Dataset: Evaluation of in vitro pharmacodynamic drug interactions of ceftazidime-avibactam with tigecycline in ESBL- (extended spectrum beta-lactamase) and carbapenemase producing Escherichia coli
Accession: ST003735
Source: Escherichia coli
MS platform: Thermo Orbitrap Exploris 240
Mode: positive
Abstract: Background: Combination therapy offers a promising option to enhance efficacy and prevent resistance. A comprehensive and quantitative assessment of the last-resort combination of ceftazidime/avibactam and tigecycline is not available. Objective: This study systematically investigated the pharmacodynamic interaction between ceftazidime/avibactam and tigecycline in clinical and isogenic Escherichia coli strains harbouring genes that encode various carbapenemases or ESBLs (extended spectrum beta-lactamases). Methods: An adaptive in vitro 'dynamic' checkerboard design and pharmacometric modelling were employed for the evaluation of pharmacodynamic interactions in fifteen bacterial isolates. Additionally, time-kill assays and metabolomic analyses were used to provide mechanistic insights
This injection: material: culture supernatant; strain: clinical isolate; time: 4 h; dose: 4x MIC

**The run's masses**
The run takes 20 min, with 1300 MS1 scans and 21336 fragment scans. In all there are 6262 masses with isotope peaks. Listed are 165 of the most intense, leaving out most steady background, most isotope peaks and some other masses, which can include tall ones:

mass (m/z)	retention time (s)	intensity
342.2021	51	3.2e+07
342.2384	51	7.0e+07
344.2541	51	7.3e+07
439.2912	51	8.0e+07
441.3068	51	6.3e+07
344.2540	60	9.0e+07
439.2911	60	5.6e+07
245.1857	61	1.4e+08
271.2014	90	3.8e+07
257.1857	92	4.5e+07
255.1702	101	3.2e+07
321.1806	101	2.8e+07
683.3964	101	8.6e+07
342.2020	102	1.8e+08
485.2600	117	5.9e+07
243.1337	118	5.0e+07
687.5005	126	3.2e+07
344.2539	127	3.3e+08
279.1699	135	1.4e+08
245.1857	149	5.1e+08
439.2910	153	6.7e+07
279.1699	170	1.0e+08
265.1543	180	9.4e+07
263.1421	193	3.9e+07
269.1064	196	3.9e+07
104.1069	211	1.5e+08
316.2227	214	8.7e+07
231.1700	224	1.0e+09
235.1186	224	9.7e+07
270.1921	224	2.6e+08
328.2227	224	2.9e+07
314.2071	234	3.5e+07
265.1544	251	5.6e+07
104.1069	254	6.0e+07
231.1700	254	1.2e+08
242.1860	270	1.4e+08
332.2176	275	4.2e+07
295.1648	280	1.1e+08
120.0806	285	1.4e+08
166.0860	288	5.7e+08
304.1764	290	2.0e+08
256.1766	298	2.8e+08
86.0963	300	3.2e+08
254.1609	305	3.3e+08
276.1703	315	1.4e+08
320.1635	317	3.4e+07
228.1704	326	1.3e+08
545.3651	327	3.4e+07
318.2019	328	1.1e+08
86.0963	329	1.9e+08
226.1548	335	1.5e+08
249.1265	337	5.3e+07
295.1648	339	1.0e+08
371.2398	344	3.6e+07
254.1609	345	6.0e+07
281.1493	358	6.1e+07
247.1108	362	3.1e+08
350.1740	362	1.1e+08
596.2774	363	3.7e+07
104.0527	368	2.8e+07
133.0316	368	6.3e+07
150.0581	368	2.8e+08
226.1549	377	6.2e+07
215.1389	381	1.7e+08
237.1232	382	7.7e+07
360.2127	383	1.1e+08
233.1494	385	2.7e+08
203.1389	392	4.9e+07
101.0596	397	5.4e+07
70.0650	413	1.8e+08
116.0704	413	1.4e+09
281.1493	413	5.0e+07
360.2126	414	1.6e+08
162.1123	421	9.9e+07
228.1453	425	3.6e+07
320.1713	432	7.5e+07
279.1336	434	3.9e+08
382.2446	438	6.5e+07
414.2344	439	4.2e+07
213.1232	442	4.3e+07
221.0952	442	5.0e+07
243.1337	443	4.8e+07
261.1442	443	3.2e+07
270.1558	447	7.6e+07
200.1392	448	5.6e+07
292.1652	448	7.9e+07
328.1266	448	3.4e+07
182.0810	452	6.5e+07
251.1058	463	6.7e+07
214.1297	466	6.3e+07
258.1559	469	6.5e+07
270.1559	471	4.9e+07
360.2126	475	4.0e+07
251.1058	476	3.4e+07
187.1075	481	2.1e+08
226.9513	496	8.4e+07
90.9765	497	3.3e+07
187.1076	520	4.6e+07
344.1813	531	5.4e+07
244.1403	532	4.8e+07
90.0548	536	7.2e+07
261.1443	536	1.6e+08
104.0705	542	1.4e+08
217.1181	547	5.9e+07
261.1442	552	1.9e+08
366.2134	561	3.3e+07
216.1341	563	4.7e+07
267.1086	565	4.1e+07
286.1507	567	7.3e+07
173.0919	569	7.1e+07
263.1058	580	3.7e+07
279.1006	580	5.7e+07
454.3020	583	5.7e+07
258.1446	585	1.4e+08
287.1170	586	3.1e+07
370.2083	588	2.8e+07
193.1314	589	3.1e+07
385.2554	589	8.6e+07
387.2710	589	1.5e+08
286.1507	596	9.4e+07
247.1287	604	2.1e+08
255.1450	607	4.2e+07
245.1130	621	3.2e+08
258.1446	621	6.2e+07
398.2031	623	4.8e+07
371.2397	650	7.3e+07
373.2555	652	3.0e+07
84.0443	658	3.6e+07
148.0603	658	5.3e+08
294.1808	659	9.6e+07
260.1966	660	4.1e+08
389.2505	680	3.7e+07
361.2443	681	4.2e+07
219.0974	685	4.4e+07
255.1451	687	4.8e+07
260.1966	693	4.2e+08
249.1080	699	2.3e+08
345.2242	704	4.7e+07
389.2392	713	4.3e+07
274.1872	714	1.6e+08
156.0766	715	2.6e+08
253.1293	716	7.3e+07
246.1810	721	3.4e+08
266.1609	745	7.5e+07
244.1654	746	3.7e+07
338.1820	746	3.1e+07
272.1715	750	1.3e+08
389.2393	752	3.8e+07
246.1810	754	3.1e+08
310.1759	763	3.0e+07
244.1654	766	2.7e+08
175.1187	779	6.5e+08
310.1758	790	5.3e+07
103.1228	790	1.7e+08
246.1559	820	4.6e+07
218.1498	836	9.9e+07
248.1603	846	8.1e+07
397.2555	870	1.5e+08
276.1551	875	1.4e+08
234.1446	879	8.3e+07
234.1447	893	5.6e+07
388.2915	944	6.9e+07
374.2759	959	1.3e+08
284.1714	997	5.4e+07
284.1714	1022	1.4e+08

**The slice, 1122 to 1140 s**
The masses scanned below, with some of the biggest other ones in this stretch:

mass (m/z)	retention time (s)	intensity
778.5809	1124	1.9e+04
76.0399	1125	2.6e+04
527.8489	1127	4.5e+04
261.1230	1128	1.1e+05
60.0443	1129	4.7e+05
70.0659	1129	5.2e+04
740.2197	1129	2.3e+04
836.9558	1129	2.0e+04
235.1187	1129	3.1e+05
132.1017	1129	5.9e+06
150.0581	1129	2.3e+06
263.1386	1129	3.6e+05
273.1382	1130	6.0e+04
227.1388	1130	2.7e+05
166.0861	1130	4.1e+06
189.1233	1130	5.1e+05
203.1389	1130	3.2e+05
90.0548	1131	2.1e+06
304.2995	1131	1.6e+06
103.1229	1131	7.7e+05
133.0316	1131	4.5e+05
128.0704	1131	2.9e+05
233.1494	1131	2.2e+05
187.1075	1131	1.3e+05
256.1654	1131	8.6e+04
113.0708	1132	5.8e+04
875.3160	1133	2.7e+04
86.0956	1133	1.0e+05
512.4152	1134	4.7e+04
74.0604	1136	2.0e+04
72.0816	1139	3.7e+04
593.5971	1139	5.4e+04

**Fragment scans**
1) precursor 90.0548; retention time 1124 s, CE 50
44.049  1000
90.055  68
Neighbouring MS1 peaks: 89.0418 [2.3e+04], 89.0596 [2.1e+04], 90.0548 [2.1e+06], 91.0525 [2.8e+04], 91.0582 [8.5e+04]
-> C3H8NO2+; most likely C3H7NO2 as [M+H]+. No structure assigned. (p = 0.76).
Annotated peaks: 44.049 C2H6N+; 90.055 C3H8NO2+ precursor
Ranked candidates for C3H7NO2 [M+H]+: Alanine, CC(N)C(=O)O 0.34; Sarcosine, CNCC(=O)O 0.04; beta-Alanine, NCCC(=O)O 0.04; not listed 0.58

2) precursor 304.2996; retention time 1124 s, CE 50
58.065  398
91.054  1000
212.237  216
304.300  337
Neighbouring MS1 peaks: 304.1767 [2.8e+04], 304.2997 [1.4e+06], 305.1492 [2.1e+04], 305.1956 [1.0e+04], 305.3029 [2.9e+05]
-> Composition C21H38N+; not identified further. (p = 1.00). Class: Benzene and substituted derivatives.
Annotated peaks: 58.065 C3H8N+; 91.054 C7H7+; 212.237 C14H30N+; 304.300 C21H38N+ precursor

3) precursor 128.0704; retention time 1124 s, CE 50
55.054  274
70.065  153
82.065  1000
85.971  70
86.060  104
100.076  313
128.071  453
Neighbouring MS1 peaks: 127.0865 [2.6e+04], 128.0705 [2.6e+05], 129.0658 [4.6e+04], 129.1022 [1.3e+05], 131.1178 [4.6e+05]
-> Composition C6H10NO2+; not identified further. (p = 1.00).
Annotated peaks: 55.054 C4H7+; 70.065 C4H8N+; 82.065 C5H8N+; 86.060 C4H8NO+; 100.076 C5H10NO+; 128.071 C6H10NO2+ precursor

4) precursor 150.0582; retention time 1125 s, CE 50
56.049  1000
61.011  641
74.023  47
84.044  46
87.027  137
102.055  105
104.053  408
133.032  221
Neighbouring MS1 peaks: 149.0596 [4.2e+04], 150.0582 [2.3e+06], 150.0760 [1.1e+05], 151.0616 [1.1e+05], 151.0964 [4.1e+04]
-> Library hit: Methionine; C5H11NO2S; [M+H]+; CSCCC(N)C(=O)O.
Annotated peaks: 56.049 C3H6N+; 61.011 C2H5S+; 74.023 C2H4NO2+; 84.044 C4H6NO+; 87.027 C4H7S+; 102.055 C4H8NO2+; 104.053 C4H10NS+; 133.032 C5H9O2S+

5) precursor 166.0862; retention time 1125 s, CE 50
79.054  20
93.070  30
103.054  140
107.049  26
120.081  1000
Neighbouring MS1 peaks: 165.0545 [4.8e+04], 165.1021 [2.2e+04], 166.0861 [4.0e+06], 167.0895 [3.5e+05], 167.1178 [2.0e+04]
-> Neutral formula C9H11NO2 ([M+H]+); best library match Phenylalanine, SMILES c1cccc(CC(N)C(=O)O)c1. Belongs to Organic acids and derivatives / Carboxylic acids and derivatives.
Annotated peaks: 79.054 C6H7+; 93.070 C7H9+; 103.054 C8H7+; 107.049 C7H7O+; 120.081 C8H10N+

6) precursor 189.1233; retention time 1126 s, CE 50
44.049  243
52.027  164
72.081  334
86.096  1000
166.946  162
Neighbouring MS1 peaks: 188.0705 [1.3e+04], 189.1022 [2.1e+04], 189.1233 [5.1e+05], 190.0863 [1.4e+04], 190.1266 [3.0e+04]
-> C8H17N2O3+; most likely C8H16N2O3 as [M+H]+. No structure assigned. (p = 0.91). Class: Carboxylic acids and derivatives.
Annotated peaks: 44.049 C2H6N+; 72.081 C4H10N+; 86.096 C5H12N+
Ranked candidates for C8H16N2O3 [M+H]+: Gly-Ile, CCC(C)C(NC(=O)CN)C(=O)O 0.29; not listed 0.71

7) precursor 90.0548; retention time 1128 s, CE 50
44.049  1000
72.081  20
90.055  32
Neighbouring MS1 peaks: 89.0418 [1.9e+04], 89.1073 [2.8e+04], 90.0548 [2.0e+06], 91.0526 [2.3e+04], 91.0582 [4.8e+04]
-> [M+H]+ of C3H7NO2; best candidate, uncertain: Alanine, CC(N)C(=O)O. (p = 0.51).
Annotated peaks: 44.049 C2H6N+; 90.055 C3H8NO2+ precursor
Ranked candidates for C3H7NO2 [M+H]+: Alanine, CC(N)C(=O)O 0.51; Sarcosine, CNCC(=O)O 0.13; not listed 0.36

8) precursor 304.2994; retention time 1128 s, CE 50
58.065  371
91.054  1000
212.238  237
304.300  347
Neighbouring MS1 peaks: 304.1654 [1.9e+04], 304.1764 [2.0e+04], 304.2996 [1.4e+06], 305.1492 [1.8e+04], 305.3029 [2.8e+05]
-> Composition C21H38N+; not identified further. (p = 1.00). Class: Benzene and substituted derivatives.
Annotated peaks: 58.065 C3H8N+; 91.054 C7H7+; 212.238 C14H30N+; 304.300 C21H38N+ precursor

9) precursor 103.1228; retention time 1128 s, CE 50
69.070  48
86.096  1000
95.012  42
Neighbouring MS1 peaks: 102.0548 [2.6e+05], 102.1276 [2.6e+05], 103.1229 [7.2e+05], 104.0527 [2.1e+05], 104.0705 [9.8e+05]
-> C5H15N2+; most likely C5H14N2 as [M+H]+. No structure assigned. (p = 0.83).
Annotated peaks: 86.096 C5H12N+
Ranked candidates for C5H14N2 [M+H]+: Cadaverine, NCCCCCN 0.37; Dimethylaminopropylamine, CN(C)CCCN 0.07; N'-methyl-N'-propan-2-ylmethanediamine, CC(C)N(C)CN 0.04; not listed 0.52

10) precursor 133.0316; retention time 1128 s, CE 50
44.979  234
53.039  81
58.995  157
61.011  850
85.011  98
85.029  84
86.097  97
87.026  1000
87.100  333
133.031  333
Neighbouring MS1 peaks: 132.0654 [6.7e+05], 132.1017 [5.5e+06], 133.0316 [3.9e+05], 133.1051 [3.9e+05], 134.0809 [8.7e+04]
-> C5H9O2S+; most likely C5H8O2S as [M+H]+. No structure assigned. (p = 0.73) The spectrum may be mixed.
Annotated peaks: 44.979 CHS+; 53.039 C4H5+; 58.995 C2H3S+; 61.011 C2H5S+; 85.011 C4H5S+; 85.029 C4H5O2+; 87.026 C4H7S+; 133.031 C5H9O2S+ precursor
Ranked candidates for C5H8O2S [M+H]+: 3-methylsulfanyloxolan-2-one, CSC1CCOC1=O 0.19; not listed 0.81

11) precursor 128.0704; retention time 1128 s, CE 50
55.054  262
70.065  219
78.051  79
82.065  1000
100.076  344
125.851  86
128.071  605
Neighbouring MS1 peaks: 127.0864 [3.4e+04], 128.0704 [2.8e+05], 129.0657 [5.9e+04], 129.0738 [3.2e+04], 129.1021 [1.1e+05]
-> Composition C6H10NO2+; not identified further. (p = 1.00).
Annotated peaks: 55.054 C4H7+; 70.065 C4H8N+; 82.065 C5H8N+; 100.076 C5H10NO+; 128.071 C6H10NO2+ precursor

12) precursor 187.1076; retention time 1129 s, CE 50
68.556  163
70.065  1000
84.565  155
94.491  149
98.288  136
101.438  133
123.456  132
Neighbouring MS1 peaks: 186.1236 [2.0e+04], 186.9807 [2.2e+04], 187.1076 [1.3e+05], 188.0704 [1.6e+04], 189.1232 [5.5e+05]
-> C8H15N2O3+; most likely C8H14N2O3 as [M+H]+. No structure assigned. This scan alone may not settle the call. (p = 0.72).
Annotated peaks: 70.065 C4H8N+
Ranked candidates for C8H14N2O3 [M+H]+: Alanyl-proline, CC(N)C(=O)N1CCCC1C(=O)O 0.14; Methyl prolylglycinate, COC(=O)CNC(=O)C1CCCN1 0.08; not listed 0.78

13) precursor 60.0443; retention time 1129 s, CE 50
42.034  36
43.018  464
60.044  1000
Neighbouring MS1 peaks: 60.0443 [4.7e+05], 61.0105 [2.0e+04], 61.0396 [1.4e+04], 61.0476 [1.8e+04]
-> Composition C2H6NO+; not identified further. Possibly formed in the source. (p = 1.00).
Annotated peaks: 42.034 C2H4N+; 43.018 C2H3O+; 60.044 C2H6NO+ precursor

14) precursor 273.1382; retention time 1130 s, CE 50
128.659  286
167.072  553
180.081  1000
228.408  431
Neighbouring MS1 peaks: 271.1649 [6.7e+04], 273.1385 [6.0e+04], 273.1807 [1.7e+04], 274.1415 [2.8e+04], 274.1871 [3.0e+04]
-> Tentative composition C19H17N2+. (p = 0.83).
Annotated peaks: 167.072 C12H9N+•; 180.081 C13H10N+

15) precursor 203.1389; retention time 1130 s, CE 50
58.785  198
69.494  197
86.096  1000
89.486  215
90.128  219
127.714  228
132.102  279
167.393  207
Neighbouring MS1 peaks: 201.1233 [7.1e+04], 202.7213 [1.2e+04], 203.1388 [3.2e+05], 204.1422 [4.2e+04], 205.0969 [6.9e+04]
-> C9H19N2O3+; most likely C9H18N2O3 as [M+H]+. No structure assigned. (p = 0.83). Class: Carboxylic acids and derivatives.
Annotated peaks: 86.096 C5H12N+; 132.102 C6H14NO2+
Ranked candidates for C9H18N2O3 [M+H]+: Ala-Leu, CC(C)CC(NC(=O)C(C)N)C(=O)O 0.37; Ala-Ile, CCC(C)C(NC(=O)C(C)N)C(=O)O 0.05; Leu-ala, CC(C)CC(N)C(=O)NC(C)C(=O)O 0.05; not listed 0.53

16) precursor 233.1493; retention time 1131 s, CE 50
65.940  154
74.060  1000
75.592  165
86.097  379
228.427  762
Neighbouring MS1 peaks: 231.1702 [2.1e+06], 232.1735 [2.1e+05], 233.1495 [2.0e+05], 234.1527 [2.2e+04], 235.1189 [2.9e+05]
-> Composition C10H21N2O4+; not identified further. (p = 0.99). Class: Carboxylic acids and derivatives.
Annotated peaks: 74.060 C3H8NO+; 86.097 C5H12N+
Ranked candidates for C10H20N2O4 [M+H]+: CNC(C(=O)NC(C(=O)O)C(C)O)C(C)C (in silico) 0.06; 2-[(3-amino-2-hydroxybutanoyl)amino]-4-methylpentanoic acid, CC(C)CC(NC(=O)C(O)C(C)N)C(=O)O 0.04; Threonylleucine, CC(C)CC(NC(=O)C(N)C(C)O)C(=O)O 0.03; not listed 0.87

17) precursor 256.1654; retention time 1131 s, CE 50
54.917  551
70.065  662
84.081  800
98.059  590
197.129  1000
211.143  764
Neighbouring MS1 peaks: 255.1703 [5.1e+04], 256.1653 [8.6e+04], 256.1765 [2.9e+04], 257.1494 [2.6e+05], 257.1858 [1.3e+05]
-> Composition C12H22N3O3+; not identified further. (p = 0.95). Class: Carboxylic acids and derivatives. This scan alone may not settle the call.
Annotated peaks: 70.065 C4H8N+; 84.081 C5H10N+; 98.059 C5H8NO+; 211.143 C11H19N2O2+

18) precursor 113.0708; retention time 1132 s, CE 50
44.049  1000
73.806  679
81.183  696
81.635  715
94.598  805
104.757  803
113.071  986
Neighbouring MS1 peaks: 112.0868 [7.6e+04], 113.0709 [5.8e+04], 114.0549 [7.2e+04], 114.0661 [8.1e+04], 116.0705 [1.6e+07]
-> Composition C5H9N2O+; not identified further. This scan alone may not settle the call. Much of the strong signal is not assigned to this ion.

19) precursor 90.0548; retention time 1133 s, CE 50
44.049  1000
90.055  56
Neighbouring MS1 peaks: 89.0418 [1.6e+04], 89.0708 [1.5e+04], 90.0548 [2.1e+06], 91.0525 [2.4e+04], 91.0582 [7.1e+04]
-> Composition C3H8NO2+; not identified further. (p = 1.00).
Annotated peaks: 44.049 C2H6N+; 90.055 C3H8NO2+ precursor
Ranked candidates for C3H7NO2 [M+H]+: Alanine, CC(N)C(=O)O 0.34; not listed 0.66

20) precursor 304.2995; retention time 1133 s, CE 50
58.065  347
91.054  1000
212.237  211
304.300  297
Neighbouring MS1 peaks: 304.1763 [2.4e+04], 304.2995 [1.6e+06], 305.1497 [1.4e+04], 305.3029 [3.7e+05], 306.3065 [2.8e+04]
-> [M]+ of C21H38N: Benzododecinium, CCCCCCCCCCCC[N+](C)(C)Cc1ccccc1, or an isomer much like it. (p = 0.97). Class: Benzene and substituted derivatives.
Annotated peaks: 58.065 C3H8N+; 91.054 C7H7+; 212.237 C14H30N+; 304.300 C21H38N+ precursor

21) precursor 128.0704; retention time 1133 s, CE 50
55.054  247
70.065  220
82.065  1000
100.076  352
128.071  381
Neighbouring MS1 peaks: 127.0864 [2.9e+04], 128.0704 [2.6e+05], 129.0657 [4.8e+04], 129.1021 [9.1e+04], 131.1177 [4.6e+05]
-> Composition C6H10NO2+; not identified further. (p = 1.00).
Annotated peaks: 55.054 C4H7+; 70.065 C4H8N+; 82.065 C5H8N+; 100.076 C5H10NO+; 128.071 C6H10NO2+ precursor
Ranked candidates: O=C(O)C1=NCCCC1 as [M+H]+ 0.31; Isoguvacine, O=C(O)C1=CCNCC1 as [M+H]+ 0.07; O=C(O)C1CCC(O)CN1 as [M+H-H2O]+ 0.04; 4-Methylene-proline, C=C1CNC(C(=O)O)C1 as [M+H]+ 0.04; not listed 0.54

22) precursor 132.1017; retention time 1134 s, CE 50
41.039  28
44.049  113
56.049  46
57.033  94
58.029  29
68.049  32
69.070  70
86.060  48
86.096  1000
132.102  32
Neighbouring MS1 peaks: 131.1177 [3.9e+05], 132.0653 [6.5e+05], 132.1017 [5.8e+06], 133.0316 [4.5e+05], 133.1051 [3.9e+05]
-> Formula C6H13NO2, ion [M+H]+. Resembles Leucine (CC(C)CC(N)C(=O)O) but not peak for peak; possibly an isomer. Alternative with the same formula: Norleucine (CCCCC(N)C(=O)O). Class: Organic acids and derivatives > Carboxylic acids and derivatives.
Annotated peaks: 41.039 C3H5+; 44.049 C2H6N+; 69.070 C5H9+; 86.096 C5H12N+; 132.102 C6H14NO2+ precursor

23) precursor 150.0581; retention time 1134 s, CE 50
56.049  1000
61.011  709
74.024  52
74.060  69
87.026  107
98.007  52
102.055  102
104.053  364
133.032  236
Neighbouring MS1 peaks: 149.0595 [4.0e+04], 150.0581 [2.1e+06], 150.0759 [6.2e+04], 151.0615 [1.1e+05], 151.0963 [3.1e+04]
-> Putatively Methionine (C5H11NO2S, [M+H]+): C(N)(CCSC)C(=O)O.
Annotated peaks: 56.049 C3H6N+; 61.011 C2H5S+; 74.024 C2H4NO2+; 74.060 C3H8NO+; 87.026 C4H7S+; 102.055 C4H8NO2+; 104.053 C4H10NS+; 133.032 C5H9O2S+

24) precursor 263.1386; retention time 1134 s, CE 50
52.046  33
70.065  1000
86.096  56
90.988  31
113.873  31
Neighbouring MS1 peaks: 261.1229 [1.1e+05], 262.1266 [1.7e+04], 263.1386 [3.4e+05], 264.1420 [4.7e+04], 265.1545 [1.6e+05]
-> Tentative composition C14H19N2O3+. (p = 0.52).
Annotated peaks: 70.065 C4H8N+; 86.096 C5H12N+
Ranked candidates for C14H18N2O3 [M+H]+: Prolylyphenylalanine, O=C(O)C(Cc1ccccc1)NC(=O)C1CCCN1 0.28; not listed 0.72

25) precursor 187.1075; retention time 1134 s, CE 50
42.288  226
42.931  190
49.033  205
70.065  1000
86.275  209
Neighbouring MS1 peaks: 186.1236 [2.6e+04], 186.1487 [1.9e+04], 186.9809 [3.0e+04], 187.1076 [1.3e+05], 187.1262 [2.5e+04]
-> C8H15N2O3+; most likely C8H14N2O3 as [M+H]+. No structure assigned. (p = 0.83). Class: Carboxylic acids and derivatives.
Annotated peaks: 70.065 C4H8N+
Ranked candidates for C8H14N2O3 [M+H]+: Alanyl-proline, CC(N)C(=O)N1CCCC1C(=O)O 0.35; Methyl prolylglycinate, COC(=O)CNC(=O)C1CCCN1 0.04; not listed 0.61

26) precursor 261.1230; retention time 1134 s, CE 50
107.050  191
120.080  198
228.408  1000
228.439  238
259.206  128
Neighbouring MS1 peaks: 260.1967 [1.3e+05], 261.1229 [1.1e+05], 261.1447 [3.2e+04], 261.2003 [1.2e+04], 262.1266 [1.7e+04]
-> Tentative composition C14H17N2O3+. Much of the strong signal is not assigned to this ion.

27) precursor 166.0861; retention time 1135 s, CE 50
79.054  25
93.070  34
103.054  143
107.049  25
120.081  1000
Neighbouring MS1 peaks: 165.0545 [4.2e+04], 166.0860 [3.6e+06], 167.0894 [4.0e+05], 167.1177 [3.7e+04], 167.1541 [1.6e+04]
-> [M+H]+ of Phenylalanine (C9H11NO2); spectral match. NC(Cc1ccccc1)C(=O)O. Compound class: Organic acids and derivatives > Carboxylic acids and derivatives.
Annotated peaks: 79.054 C6H7+; 93.070 C7H9+; 103.054 C8H7+; 107.049 C7H7O+; 120.081 C8H10N+

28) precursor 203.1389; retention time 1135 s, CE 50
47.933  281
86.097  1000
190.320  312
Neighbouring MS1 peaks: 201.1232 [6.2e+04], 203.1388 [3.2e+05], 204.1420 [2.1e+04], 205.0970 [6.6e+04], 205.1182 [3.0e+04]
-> Composition C9H19N2O3+; not identified further. This scan alone may not settle the call. (p = 0.97).
Annotated peaks: 86.097 C5H12N+
Ranked candidates for C9H18N2O3 [M+H]+: Ala-Leu, CC(C)CC(NC(=O)C(C)N)C(=O)O 0.17; Leu-ala, CC(C)CC(N)C(=O)NC(C)C(=O)O 0.03; Ala-Ile, CCC(C)C(NC(=O)C(C)N)C(=O)O 0.03; not listed 0.77

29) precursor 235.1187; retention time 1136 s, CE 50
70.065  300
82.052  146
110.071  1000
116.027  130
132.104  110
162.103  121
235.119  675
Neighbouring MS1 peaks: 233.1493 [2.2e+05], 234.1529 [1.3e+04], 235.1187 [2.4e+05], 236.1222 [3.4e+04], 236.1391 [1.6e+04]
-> Composition C11H15N4O2+; not identified further. (p = 1.00). Class: Carboxylic acids and derivatives.
Annotated peaks: 70.065 C4H8N+; 110.071 C5H8N3+; 162.103 C9H12N3+; 235.119 C11H15N4O2+ precursor

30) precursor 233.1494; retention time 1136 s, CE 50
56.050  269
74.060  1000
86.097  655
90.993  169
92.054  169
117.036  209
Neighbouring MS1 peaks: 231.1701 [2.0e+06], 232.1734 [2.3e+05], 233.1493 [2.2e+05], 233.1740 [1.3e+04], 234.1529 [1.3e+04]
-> C10H21N2O4+; most likely C10H20N2O4 as [M+H]+. No structure assigned. (p = 0.97).
Annotated peaks: 56.050 C3H6N+; 74.060 C3H8NO+; 86.097 C5H12N+
Ranked candidates for C10H20N2O4 [M+H]+: Threonylleucine, CC(C)CC(NC(=O)C(N)C(C)O)C(=O)O 0.11; Thr-Ile, CCC(C)C(NC(=O)C(N)C(C)O)C(=O)O 0.05; not listed 0.84

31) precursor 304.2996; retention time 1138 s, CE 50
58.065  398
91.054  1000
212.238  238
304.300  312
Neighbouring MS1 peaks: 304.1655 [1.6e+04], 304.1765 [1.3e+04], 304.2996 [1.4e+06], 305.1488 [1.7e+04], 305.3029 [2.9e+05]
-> [M]+ of C21H38N: Benzododecinium, CCCCCCCCCCCC[N+](C)(C)Cc1ccccc1, or an isomer much like it. (p = 0.97). Class: Benzene and substituted derivatives.
Annotated peaks: 58.065 C3H8N+; 91.054 C7H7+; 212.238 C14H30N+; 304.300 C21H38N+ precursor

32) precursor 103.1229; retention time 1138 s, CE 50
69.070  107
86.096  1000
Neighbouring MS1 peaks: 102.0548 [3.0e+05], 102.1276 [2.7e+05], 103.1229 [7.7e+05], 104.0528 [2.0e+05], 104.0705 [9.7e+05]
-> Cadaverine, NCCCCCN; C5H14N2, [M+H]+. No standard was run. (p = 0.91).
Annotated peaks: 86.096 C5H12N+
Ranked candidates for C5H14N2 [M+H]+: Cadaverine, NCCCCCN 0.91; not listed 0.09

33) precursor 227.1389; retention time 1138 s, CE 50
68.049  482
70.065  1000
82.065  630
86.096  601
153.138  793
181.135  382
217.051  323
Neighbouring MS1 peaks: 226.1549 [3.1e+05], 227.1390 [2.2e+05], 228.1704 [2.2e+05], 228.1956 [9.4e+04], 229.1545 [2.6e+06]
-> C11H19N2O3+; most likely C11H18N2O3 as [M+H]+. No structure assigned. (p = 0.95). Class: Carboxylic acids and derivatives.
Annotated peaks: 68.049 C4H6N+; 70.065 C4H8N+; 82.065 C5H8N+; 86.096 C5H12N+; 153.138 C9H17N2+

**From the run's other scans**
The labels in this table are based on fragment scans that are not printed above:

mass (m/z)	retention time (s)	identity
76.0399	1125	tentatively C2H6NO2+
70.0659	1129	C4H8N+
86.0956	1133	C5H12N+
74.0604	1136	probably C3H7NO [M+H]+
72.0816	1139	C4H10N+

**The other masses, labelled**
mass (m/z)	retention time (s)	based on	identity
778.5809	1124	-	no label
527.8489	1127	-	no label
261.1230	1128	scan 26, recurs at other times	tentatively C14H17N2O3+ (the spectrum may be mixed) (perhaps background, or a peak's tail)
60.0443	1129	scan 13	C2H6NO+
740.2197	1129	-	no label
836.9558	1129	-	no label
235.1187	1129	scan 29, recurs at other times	C11H15N4O2+ (perhaps background, or a peak's tail)
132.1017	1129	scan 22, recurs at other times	tentatively Leucine or an isomer, C6H13NO2 [M+H]+ (perhaps background, or a peak's tail)
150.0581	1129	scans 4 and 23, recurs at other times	putatively Methionine, C5H11NO2S [M+H]+ (perhaps background, or a peak's tail)
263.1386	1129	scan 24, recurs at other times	tentatively C14H19N2O3+ (perhaps background, or a peak's tail)
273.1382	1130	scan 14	tentatively C19H17N2+
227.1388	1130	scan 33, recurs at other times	probably C11H18N2O3 [M+H]+ (perhaps background, or a peak's tail)
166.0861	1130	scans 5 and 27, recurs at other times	putatively Phenylalanine, C9H11NO2 [M+H]+ (perhaps background, or a peak's tail)
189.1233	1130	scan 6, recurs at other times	probably C8H16N2O3 [M+H]+ (perhaps background, or a peak's tail)
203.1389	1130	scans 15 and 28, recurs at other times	probably C9H18N2O3 [M+H]+ (perhaps background, or a peak's tail)
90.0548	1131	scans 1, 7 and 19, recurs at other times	tentatively Alanine, C3H7NO2 [M+H]+ (perhaps background, or a peak's tail)
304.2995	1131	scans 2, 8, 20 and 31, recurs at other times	Benzododecinium or an isomer, C21H38N [M]+, usually a lab contaminant (perhaps background, or a peak's tail)
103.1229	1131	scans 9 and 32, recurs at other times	Cadaverine, C5H14N2 [M+H]+ (perhaps background, or a peak's tail)
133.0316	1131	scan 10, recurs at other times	probably C5H8O2S [M+H]+ (the spectrum may be mixed) (perhaps background, or a peak's tail)
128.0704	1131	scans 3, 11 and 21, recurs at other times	C6H10NO2+ (perhaps background, or a peak's tail)
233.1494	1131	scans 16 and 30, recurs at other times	probably C10H20N2O4 [M+H]+ (perhaps background, or a peak's tail)
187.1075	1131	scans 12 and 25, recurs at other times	probably C8H14N2O3 [M+H]+ (perhaps background, or a peak's tail)
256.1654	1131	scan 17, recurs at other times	probably C12H22N3O3+ (perhaps background, or a peak's tail)
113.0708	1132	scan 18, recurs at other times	probably C5H9N2O+ (the spectrum may be mixed) (perhaps background, or a peak's tail)
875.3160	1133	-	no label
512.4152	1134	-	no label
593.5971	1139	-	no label